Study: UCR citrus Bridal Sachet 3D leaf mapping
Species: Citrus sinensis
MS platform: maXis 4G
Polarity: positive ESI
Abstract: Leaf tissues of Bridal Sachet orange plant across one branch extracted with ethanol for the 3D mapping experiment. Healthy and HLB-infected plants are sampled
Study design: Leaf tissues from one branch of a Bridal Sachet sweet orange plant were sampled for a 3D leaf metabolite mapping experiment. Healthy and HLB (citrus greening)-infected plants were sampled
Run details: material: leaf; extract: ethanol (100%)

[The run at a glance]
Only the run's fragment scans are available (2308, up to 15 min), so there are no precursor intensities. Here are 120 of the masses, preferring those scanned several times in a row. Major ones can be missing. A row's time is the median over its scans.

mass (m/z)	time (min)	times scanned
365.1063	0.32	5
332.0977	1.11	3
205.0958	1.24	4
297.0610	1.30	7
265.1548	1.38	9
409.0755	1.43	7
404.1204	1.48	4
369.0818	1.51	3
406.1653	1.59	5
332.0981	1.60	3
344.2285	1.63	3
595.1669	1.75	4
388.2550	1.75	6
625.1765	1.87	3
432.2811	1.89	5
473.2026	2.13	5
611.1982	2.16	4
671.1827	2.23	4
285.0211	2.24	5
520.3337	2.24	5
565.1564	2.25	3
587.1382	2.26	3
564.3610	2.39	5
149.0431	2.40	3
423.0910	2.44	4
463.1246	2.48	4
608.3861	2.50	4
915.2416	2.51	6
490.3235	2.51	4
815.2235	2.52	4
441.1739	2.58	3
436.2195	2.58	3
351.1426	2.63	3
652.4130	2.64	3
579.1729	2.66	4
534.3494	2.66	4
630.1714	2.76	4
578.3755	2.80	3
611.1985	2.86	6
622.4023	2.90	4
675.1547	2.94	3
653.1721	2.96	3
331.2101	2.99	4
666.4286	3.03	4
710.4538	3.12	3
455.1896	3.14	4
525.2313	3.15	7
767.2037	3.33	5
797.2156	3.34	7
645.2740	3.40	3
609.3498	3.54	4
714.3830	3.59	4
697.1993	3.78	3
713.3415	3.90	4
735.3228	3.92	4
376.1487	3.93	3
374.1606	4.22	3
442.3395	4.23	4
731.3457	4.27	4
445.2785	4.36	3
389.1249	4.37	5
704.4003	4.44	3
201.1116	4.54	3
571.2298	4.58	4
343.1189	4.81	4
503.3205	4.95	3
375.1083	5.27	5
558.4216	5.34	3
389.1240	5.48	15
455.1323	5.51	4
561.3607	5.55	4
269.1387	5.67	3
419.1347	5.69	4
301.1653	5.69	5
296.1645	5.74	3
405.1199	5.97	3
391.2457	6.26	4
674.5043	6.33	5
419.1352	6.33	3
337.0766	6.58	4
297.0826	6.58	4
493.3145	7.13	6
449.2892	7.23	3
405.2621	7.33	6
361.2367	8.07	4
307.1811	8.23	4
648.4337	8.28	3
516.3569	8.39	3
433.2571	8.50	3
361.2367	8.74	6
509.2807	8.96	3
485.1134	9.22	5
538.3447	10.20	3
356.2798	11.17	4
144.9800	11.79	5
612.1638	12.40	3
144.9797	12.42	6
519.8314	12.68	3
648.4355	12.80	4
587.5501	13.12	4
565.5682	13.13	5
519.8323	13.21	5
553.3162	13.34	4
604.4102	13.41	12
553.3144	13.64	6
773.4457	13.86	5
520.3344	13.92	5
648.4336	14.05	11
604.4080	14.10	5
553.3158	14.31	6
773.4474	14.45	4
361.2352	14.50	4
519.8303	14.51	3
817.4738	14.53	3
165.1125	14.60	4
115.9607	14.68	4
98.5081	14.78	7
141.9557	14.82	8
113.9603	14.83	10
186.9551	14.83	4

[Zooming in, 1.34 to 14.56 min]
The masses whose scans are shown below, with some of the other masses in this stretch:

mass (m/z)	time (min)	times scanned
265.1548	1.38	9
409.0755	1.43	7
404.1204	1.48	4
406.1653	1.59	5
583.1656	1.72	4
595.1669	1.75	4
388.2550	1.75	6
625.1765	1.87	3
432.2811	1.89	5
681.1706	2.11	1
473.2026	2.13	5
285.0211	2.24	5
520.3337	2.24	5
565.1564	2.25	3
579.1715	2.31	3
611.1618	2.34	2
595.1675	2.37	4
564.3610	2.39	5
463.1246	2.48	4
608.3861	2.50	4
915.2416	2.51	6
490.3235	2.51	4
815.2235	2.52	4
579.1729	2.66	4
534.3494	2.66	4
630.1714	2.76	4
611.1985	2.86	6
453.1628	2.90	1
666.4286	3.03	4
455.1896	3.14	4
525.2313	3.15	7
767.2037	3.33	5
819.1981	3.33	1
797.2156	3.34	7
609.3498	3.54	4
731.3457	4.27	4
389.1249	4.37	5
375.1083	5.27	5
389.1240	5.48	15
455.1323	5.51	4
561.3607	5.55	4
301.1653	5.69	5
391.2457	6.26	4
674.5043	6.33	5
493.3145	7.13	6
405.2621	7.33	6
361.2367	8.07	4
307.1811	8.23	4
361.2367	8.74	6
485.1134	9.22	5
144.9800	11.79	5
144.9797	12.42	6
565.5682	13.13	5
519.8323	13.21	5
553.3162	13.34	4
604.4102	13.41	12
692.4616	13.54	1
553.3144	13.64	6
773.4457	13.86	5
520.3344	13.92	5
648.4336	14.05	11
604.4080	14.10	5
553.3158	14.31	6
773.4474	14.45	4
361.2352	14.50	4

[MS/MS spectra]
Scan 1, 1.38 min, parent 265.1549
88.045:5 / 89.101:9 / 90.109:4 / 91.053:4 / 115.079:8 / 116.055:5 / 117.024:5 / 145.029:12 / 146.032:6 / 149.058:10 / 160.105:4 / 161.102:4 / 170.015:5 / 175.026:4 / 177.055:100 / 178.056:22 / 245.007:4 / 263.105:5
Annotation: Likely formula C14H20N2O3 ([M+H]+, ion C14H21N2O3+).
Chance of each structure for C14H20N2O3 [M+H]+: Feruloylputrescine, COc1cc(C=CC(=O)NCCCCN)ccc1O (0.21); COc1ccc(C=CC(=O)NCCCCN)cc1O (0.03); something else (0.76)
Fragment ions: 177.055 = C10H9O3+ (C4H12N2 lost); 145.029 = C9H5O2+; 91.053 = C7H7+ (C7H14N2O3 lost)

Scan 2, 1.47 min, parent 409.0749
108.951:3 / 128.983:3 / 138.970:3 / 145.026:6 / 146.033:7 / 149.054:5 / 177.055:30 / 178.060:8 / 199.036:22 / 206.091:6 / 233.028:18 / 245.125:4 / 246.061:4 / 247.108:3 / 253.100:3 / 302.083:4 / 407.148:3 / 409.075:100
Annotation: [M+Na]+ of C16H18O11, probably O-Feruloylgalactaric acid, COc1cc(C=CC(=O)OC(C(=O)O)C(O)C(O)C(O)C(=O)O)ccc1O. Class: Organooxygen compounds. A better scan would help confirm this.
Chance of each structure for C16H18O11 [M+Na]+: O-Feruloylgalactaric acid, COc1cc(C=CC(=O)OC(C(=O)O)C(O)C(O)C(O)C(=O)O)ccc1O (0.80); something else (0.20)
Fragment ions: 409.075 = C16H18NaO11+ precursor; 199.036 = C10H8NaO3+; 177.055 = C10H9O3+ feruloyl acylium; 128.983 = C4HO5+

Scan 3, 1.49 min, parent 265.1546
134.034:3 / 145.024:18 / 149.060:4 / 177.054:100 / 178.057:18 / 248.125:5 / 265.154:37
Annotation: Neutral formula C14H20N2O3 ([M+H]+); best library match Feruloylputrescine, SMILES COc1cc(C=CC(=O)NCCCCN)ccc1O. A positional isomer or stereoisomer could give the same spectrum.
Fragment ions: 265.154 = C14H21N2O3+ precursor; 248.125 = C14H18NO3+ (NH3 lost); 177.054 = C10H9O3+ feruloyl acylium; 149.060 = C9H9O2+ (*C=Cc1ccc(O)c(OC)c1)

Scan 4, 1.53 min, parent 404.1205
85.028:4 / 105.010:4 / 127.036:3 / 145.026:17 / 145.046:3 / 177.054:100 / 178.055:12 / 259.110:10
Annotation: Appears at about the same time as scan 2, and the two masses fit one molecule, C16H18O11, as [M+Na]+ there and [M+NH4]+ here. So this ion is probably C16H22NO11+.
Fragment ions: 177.054 = C10H9O3+; 85.028 = C4H5O2+

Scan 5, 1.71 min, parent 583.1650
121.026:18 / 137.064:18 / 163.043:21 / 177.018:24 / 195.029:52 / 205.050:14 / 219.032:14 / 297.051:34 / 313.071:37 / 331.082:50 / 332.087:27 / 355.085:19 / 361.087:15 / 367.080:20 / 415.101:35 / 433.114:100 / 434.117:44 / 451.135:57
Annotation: Likely formula C26H30O15 ([M+H]+, ion C26H31O15+).
Fragment ions: 451.135 = C25H23O8+; 415.101 = C21H19O9+ (C5H12O6 lost); 355.085 = C12H19O12+; 331.082 = C17H15O7+; 313.071 = C17H13O6+; 205.050 = C11H9O4+; 195.029 = C9H7O5+; 177.018 = C9H5O4+

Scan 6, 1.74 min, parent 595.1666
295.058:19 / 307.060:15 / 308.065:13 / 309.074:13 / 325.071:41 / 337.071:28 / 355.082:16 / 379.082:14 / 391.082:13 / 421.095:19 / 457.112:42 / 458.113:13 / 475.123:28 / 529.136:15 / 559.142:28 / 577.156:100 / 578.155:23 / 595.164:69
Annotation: Level 2: Vicenin 2 | C27H30O15 | [M+H]+ | O=c1cc(-c2ccc(O)cc2)oc2c(C3OC(CO)C(O)C(O)C3O)c(O)c(C3OC(CO)C(O)C(O)C3O)c(O)c12.
Fragment ions: 595.164 = C27H31O15+ precursor; 577.156 = C27H29O14+ (H2O lost); 559.142 = C27H27O13+ (2 H2O lost); 529.136 = C26H25O12+; 475.123 = C23H23O11+ (C4H8O4 lost); 457.112 = C23H21O10+ (C4H10O5 lost); 421.095 = C16H21O13+ (C11H10O2 lost); 391.082 = C15H19O12+; 355.082 = C19H15O7+; 337.071 = C19H13O6+; 325.071 = C18H13O6+; 309.074 = C18H13O5+; 307.060 = C18H11O5+; 295.058 = C17H11O5+

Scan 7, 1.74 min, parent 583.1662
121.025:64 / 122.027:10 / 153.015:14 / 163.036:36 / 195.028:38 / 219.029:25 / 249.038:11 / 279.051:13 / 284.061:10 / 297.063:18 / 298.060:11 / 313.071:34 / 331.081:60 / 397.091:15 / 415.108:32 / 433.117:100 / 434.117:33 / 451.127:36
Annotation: Ion formula C26H31O15+; adduct and structure open.
Fragment ions: 433.117 = C14H25O15+ (C12H6 lost); 415.108 = C14H23O14+ (C12H8O lost); 331.081 = C17H15O7+; 313.071 = C17H13O6+; 279.051 = C13H11O7+; 249.038 = C12H9O6+; 219.029 = C11H7O5+; 195.028 = C9H7O5+

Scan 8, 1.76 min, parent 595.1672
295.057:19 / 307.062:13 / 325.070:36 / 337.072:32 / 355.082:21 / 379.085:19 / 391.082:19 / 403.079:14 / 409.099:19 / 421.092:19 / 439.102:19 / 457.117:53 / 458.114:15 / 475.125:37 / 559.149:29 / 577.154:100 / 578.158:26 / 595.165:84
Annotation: C27H30O15, seen as [M+H]+. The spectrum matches Vicenin 2, O=c1cc(-c2ccc(O)cc2)oc2c(C3OC(CO)C(O)C(O)C3O)c(O)c(C3OC(CO)C(O)C(O)C3O)c(O)c12 (MSI level 2).
Fragment ions: 595.165 = C27H31O15+ precursor; 577.154 = C27H29O14+ (H2O lost); 475.125 = C23H23O11+ (C4H8O4 lost); 457.117 = C16H25O15+ (C11H6 lost); 391.082 = C15H19O12+; 379.085 = C14H19O12+; 355.082 = C19H15O7+; 325.070 = C18H13O6+; 307.062 = C18H11O5+; 295.057 = C17H11O5+

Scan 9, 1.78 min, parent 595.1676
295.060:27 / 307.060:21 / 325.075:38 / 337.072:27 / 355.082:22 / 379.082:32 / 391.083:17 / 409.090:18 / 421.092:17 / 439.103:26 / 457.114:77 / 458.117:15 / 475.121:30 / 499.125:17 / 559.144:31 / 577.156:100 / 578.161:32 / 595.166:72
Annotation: [M+H]+ of Vicenin 2 (C27H30O15); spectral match. O=c1cc(-c2ccc(O)cc2)oc2c(C3OC(CO)C(O)C(O)C3O)c(O)c(C3OC(CO)C(O)C(O)C3O)c(O)c12 No standard was run, so an isomer is possible.
Fragment ions: 595.166 = C27H31O15+ precursor; 577.156 = C27H29O14+ (H2O lost); 559.144 = C27H27O13+ (2 H2O lost); 499.125 = C25H23O11+; 475.121 = C23H23O11+ (C4H8O4 lost); 439.103 = C16H23O14+ (C11H8O lost); 421.092 = C16H21O13+ (C11H10O2 lost); 391.083 = C15H19O12+; 379.082 = C14H19O12+; 355.082 = C19H15O7+; 325.075 = C11H17O11+; 307.060 = C18H11O5+; 295.060 = C17H11O5+

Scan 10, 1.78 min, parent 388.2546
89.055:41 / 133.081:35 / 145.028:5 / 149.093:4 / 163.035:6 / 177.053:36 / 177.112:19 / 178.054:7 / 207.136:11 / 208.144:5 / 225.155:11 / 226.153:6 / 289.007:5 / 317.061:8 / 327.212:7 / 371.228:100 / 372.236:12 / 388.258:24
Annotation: Ion formula C16H38NO9+; adduct and structure open. This ion alone may not settle the call.
Fragment ions: 371.228 = C16H35O9+ (NH3 lost); 207.136 = C13H19O2+; 177.112 = C8H17O4+; 177.053 = C10H9O3+; 145.028 = C9H5O2+

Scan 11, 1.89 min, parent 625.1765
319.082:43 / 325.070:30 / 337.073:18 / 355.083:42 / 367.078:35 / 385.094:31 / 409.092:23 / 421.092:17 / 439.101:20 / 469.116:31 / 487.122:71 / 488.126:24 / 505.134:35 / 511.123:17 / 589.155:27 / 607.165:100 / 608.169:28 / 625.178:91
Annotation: Ion formula C28H33O16+; adduct and structure open.
Fragment ions: 625.178 = C28H33O16+ precursor; 607.165 = C28H31O15+ (H2O lost); 589.155 = C28H29O14+ (2 H2O lost); 505.134 = C24H25O12+ (C4H8O4 lost); 487.122 = C24H23O11+ (C4H10O5 lost); 469.116 = C17H25O15+ (C11H8O lost); 367.078 = C20H15O7+; 337.073 = C12H17O11+; 325.070 = C18H13O6+; 319.082 = C16H15O7+

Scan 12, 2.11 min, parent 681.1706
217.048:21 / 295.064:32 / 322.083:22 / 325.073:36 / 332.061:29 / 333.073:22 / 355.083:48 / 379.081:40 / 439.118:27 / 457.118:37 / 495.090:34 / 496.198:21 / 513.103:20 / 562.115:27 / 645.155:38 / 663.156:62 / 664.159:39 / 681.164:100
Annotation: Ion formula probably C30H33O18+. A better scan would help confirm this.
Chance of each structure for C30H32O18 [M+H]+: O=C(O)CC(=O)OC1C(CO)OC(c2c(O)c(C3OC(CO)C(O)C(O)C3O)c3oc(-c4ccc(O)cc4)cc(=O)c3c2O)C(O)C1O (0.10); something else (0.90)
Fragment ions: 681.164 = C30H33O18+ precursor; 663.156 = C30H31O17+ (H2O lost); 457.118 = C16H25O15+; 379.081 = C21H15O7+; 333.073 = C20H13O5+; 325.073 = C11H17O11+; 295.064 = C10H15O10+; 217.048 = C12H9O4+

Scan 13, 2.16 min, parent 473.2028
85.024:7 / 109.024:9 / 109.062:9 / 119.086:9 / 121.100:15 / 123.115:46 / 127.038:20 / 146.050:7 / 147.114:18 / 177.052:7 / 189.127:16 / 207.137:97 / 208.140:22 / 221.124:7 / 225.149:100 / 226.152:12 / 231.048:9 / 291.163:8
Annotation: Likely formula C22H32O11 ([M+H]+, ion C22H33O11+).
Fragment ions: 231.048 = C9H11O7+; 225.149 = C13H21O3+; 207.137 = C13H19O2+; 189.127 = C13H17O+; 127.038 = C6H7O3+; 123.115 = C9H15+; 121.100 = C9H13+; 119.086 = C9H11+

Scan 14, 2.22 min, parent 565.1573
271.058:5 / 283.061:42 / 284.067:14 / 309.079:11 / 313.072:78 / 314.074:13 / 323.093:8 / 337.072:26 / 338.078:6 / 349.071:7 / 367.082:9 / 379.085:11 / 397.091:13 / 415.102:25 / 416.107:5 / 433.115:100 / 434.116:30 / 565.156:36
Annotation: Ion formula C26H29O14+; adduct and structure open.
Fragment ions: 565.156 = C26H29O14+ precursor; 433.115 = C21H21O10+ (C5H8O4 lost); 415.102 = C21H19O9+ (C5H10O5 lost); 397.091 = C21H17O8+ (C5H12O6 lost); 379.085 = C14H19O12+ (C12H10O2 lost); 367.082 = C20H15O7+ (C6H14O7 lost); 313.072 = C17H13O6+; 309.079 = C11H17O10+; 283.061 = C16H11O5+; 271.058 = C15H11O5+

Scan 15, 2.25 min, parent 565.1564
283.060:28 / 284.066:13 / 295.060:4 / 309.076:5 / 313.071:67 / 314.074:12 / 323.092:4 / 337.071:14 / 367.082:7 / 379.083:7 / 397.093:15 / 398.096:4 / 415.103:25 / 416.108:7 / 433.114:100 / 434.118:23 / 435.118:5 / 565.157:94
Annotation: Ion formula C26H29O14+; adduct and structure open.
Fragment ions: 565.157 = C26H29O14+ precursor; 433.114 = C21H21O10+ (C5H8O4 lost); 379.083 = C14H19O12+ (C12H10O2 lost); 367.082 = C20H15O7+ (C6H14O7 lost); 337.071 = C19H13O6+; 323.092 = C19H15O5+; 313.071 = C17H13O6+; 309.076 = C18H13O5+; 283.060 = C16H11O5+

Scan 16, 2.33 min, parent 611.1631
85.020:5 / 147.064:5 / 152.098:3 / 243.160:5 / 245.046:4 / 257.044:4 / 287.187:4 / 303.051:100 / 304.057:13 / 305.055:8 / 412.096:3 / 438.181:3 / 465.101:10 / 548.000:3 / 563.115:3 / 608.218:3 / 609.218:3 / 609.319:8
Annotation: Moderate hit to RUTIN, CC1OC(OCC2OC(Oc3c(-c4ccc(O)c(O)c4)oc4cc(O)cc(O)c4c3=O)C(O)C(O)C2O)C(O)C(O)C1O; C27H30O16 as [M+H]+. The formula is firmer than the structure.
Fragment ions: 465.101 = C21H21O12+ (C6H10O4 lost); 303.051 = C15H11O7+; 147.064 = C6H11O4+

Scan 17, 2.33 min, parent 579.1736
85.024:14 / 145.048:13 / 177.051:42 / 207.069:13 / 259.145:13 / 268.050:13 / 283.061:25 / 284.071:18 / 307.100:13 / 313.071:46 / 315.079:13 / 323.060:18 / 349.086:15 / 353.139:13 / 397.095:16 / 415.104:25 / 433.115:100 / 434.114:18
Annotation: Ion formula C27H31O14+; adduct and structure open.
Chance of each structure for C27H30O14 [M+H]+: Vitexin-2''-O-rhamnoside, CC1OC(OC2C(c3c(O)cc(O)c4c(=O)cc(-c5ccc(O)cc5)oc34)OC(CO)C(O)C2O)C(O)C(O)C1O (0.26); something else (0.74)
Fragment ions: 433.115 = C21H21O10+ (C6H10O4 lost); 397.095 = C14H21O13+ (C13H10O lost); 353.139 = C21H21O5+; 323.060 = C11H15O11+; 313.071 = C17H13O6+; 307.100 = C12H19O9+; 283.061 = C16H11O5+; 259.145 = C20H19+; 145.048 = C6H9O4+

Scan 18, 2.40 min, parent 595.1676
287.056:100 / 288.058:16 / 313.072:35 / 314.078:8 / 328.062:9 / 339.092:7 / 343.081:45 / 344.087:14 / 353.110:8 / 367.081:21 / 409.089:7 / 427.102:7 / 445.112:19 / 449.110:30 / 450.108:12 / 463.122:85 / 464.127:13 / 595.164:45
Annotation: Ion formula C27H31O15+; adduct and structure open.
Fragment ions: 595.164 = C27H31O15+ precursor; 463.122 = C22H23O11+ (C5H8O4 lost); 449.110 = C21H21O11+ (C6H10O4 lost); 445.112 = C22H21O10+ (C5H10O5 lost); 427.102 = C22H19O9+ (C5H12O6 lost); 367.081 = C20H15O7+; 343.081 = C18H15O7+; 339.092 = C12H19O11+; 313.072 = C17H13O6+; 287.056 = C15H11O6+

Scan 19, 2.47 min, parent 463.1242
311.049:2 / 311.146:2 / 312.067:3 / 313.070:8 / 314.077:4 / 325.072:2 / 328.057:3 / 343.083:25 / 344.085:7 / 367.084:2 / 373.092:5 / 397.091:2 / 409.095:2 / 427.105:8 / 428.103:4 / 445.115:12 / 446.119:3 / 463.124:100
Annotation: Formula C22H22O11, ion [M+H]+. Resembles Scoparin (COc1cc(-c2cc(=O)c3c(O)cc(O)c(C4OC(CO)C(O)C(O)C4O)c3o2)ccc1O) but not peak for peak; possibly an isomer. The spectrum does not separate it from Isoscoparin (COc1cc(-c2cc(=O)c3c(O)c(C4OC(CO)C(O)C(O)C4O)c(O)cc3o2)ccc1O).
Fragment ions: 463.124 = C22H23O11+ precursor; 445.115 = C22H21O10+ (H2O lost); 397.091 = C21H17O8+; 373.092 = C19H17O8+ (C3H6O3 lost); 343.083 = C18H15O7+ (C4H8O4 lost); 313.070 = C17H13O6+ (C5H10O5 lost)

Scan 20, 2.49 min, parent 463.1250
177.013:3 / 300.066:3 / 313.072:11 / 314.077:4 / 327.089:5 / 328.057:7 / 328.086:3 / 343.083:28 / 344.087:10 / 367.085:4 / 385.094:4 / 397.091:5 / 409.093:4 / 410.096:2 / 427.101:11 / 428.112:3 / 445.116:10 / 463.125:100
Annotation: Ion formula C22H23O11+; adduct and structure open.
Fragment ions: 463.125 = C22H23O11+ precursor; 427.101 = C22H19O9+ (2 H2O lost); 409.093 = C22H17O8+ (3 H2O lost); 397.091 = C21H17O8+; 343.083 = C18H15O7+ (C4H8O4 lost); 313.072 = C17H13O6+ (C5H10O5 lost)

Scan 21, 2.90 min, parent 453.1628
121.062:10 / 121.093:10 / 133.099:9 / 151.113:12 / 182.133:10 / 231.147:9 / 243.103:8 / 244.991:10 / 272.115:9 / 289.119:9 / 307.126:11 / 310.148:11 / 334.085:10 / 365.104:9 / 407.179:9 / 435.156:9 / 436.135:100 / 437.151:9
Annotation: Neutral losses: NH3 to 436.135. Ranked ion formulas (unconfirmed): C21H25F3N4O2P+, score 0.67. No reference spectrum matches.

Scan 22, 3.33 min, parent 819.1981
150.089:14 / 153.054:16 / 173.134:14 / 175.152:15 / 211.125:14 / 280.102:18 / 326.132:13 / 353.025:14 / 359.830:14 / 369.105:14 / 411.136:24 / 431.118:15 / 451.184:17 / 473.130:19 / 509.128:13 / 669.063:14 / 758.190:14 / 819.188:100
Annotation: Likely formula C35H40O21 ([M+Na]+, ion C35H40NaO21+). This ion alone may not settle the call.
Fragment ions: 819.188 = C35H40NaO21+ precursor; 451.184 = C28H28NaO4+; 369.105 = C13H21O12+; 153.054 = C8H9O3+

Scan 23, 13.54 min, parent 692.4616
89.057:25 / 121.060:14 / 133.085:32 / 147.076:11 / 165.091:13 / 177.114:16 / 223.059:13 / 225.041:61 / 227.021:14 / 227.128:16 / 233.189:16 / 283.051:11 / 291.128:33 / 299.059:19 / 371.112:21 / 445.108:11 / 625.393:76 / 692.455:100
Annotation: Ion formula probably C35H66NO12+. The call may need more than this one scan.
Fragment ions: 692.455 = C35H66NO12+ precursor; 625.393 = C34H57O10+; 299.059 = C9H15O11+; 233.189 = C16H25O+; 227.128 = C12H19O4+; 223.059 = C11H11O5+; 165.091 = C10H13O2+; 133.085 = C6H13O3+

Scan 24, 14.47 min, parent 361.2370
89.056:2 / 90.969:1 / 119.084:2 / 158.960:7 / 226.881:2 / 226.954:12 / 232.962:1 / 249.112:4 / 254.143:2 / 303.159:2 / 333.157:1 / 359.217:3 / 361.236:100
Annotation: Ion formula probably C20H34NaO4+. A better scan would help confirm this.

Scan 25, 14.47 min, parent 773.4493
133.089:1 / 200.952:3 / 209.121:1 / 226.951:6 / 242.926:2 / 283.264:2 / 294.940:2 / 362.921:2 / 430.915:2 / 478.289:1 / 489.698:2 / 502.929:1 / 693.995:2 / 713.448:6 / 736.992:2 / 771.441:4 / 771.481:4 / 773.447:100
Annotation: Ion formula probably C41H66NaO12+. A better scan would help confirm this.

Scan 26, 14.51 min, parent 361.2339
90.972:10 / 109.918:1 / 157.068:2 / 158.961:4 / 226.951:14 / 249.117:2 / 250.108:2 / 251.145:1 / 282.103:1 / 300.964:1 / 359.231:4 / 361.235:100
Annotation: Ion formula probably C20H34NaO4+. A better scan would help confirm this.

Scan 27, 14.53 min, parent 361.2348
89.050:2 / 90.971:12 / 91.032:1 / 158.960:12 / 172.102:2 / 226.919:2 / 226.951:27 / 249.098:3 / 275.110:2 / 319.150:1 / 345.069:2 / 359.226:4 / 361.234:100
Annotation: Ion formula probably C20H34NaO4+. A better scan would help confirm this.

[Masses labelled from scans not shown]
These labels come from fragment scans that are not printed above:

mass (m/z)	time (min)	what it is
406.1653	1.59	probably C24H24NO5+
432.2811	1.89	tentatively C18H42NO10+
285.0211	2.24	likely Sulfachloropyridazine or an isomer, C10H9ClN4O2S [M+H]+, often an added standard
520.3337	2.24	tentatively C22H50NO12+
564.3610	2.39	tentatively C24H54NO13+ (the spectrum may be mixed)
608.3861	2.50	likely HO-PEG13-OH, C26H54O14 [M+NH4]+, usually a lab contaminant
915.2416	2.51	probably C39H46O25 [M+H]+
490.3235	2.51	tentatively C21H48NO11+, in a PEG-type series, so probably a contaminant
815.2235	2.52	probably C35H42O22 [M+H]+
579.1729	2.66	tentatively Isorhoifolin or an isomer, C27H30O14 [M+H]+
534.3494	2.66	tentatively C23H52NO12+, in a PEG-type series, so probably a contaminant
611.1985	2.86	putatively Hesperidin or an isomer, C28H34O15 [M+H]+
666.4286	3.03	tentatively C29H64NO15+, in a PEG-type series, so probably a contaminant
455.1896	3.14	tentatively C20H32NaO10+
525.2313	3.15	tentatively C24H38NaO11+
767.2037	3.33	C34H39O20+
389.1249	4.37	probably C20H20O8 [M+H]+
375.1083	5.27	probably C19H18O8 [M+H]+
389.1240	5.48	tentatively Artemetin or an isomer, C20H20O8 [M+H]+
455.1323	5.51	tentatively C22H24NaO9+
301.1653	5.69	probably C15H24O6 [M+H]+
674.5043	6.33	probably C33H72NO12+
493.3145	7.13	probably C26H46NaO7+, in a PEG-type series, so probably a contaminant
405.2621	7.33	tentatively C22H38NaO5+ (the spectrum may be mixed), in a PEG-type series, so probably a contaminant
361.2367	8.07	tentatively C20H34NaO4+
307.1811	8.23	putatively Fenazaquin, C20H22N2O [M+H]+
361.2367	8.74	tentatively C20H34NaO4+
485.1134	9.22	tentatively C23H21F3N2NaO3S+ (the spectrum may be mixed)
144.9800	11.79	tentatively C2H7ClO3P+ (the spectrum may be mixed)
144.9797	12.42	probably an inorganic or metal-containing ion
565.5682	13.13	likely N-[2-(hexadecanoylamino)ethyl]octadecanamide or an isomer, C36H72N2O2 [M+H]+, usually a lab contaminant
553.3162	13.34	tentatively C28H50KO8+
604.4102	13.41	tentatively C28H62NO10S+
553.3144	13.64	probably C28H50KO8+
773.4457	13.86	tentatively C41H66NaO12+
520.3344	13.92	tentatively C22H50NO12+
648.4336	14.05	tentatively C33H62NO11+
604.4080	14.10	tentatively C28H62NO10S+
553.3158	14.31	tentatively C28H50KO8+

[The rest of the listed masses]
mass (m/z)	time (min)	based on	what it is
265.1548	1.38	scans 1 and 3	putatively Feruloylputrescine, C14H20N2O3 [M+H]+
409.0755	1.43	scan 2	likely O-Feruloylgalactaric acid, C16H18O11 [M+Na]+
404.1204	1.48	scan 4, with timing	probably [M+NH4]+ of the molecule that gives 409.0755 (likely O-Feruloylgalactaric acid)
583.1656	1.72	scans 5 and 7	probably C26H30O15 [M+H]+
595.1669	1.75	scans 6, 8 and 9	putatively Vicenin 2, C27H30O15 [M+H]+
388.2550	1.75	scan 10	probably C16H38NO9+
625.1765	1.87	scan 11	C28H33O16+
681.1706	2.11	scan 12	tentatively C30H33O18+
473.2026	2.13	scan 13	probably C22H32O11 [M+H]+
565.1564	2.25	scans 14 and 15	C26H29O14+
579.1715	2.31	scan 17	C27H31O14+
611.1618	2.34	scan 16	tentatively RUTIN or an isomer, C27H30O16 [M+H]+
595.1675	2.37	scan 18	C27H31O15+
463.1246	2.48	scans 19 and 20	tentatively Scoparin or an isomer, C22H22O11 [M+H]+
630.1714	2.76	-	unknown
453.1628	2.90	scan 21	unknown
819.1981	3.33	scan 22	probably C35H40O21 [M+Na]+
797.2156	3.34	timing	probably [M+H]+ of the molecule that gives 819.1981 (C35H40O21)
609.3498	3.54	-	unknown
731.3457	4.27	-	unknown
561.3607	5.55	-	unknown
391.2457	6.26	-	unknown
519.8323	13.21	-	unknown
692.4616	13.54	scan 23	tentatively C35H66NO12+
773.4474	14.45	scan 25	tentatively C41H66NaO12+
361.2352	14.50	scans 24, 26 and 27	tentatively C20H34NaO4+

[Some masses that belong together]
- At 1.43 min, 2 masses probably come from one molecule, likely O-Feruloylgalactaric acid (C16H18O11): 409.0755 [M+Na]+ and 404.1204 [M+NH4]+.
- At 3.33 min, 2 masses probably come from one molecule, C35H40O21: 819.1981 [M+Na]+ and 797.2156 [M+H]+.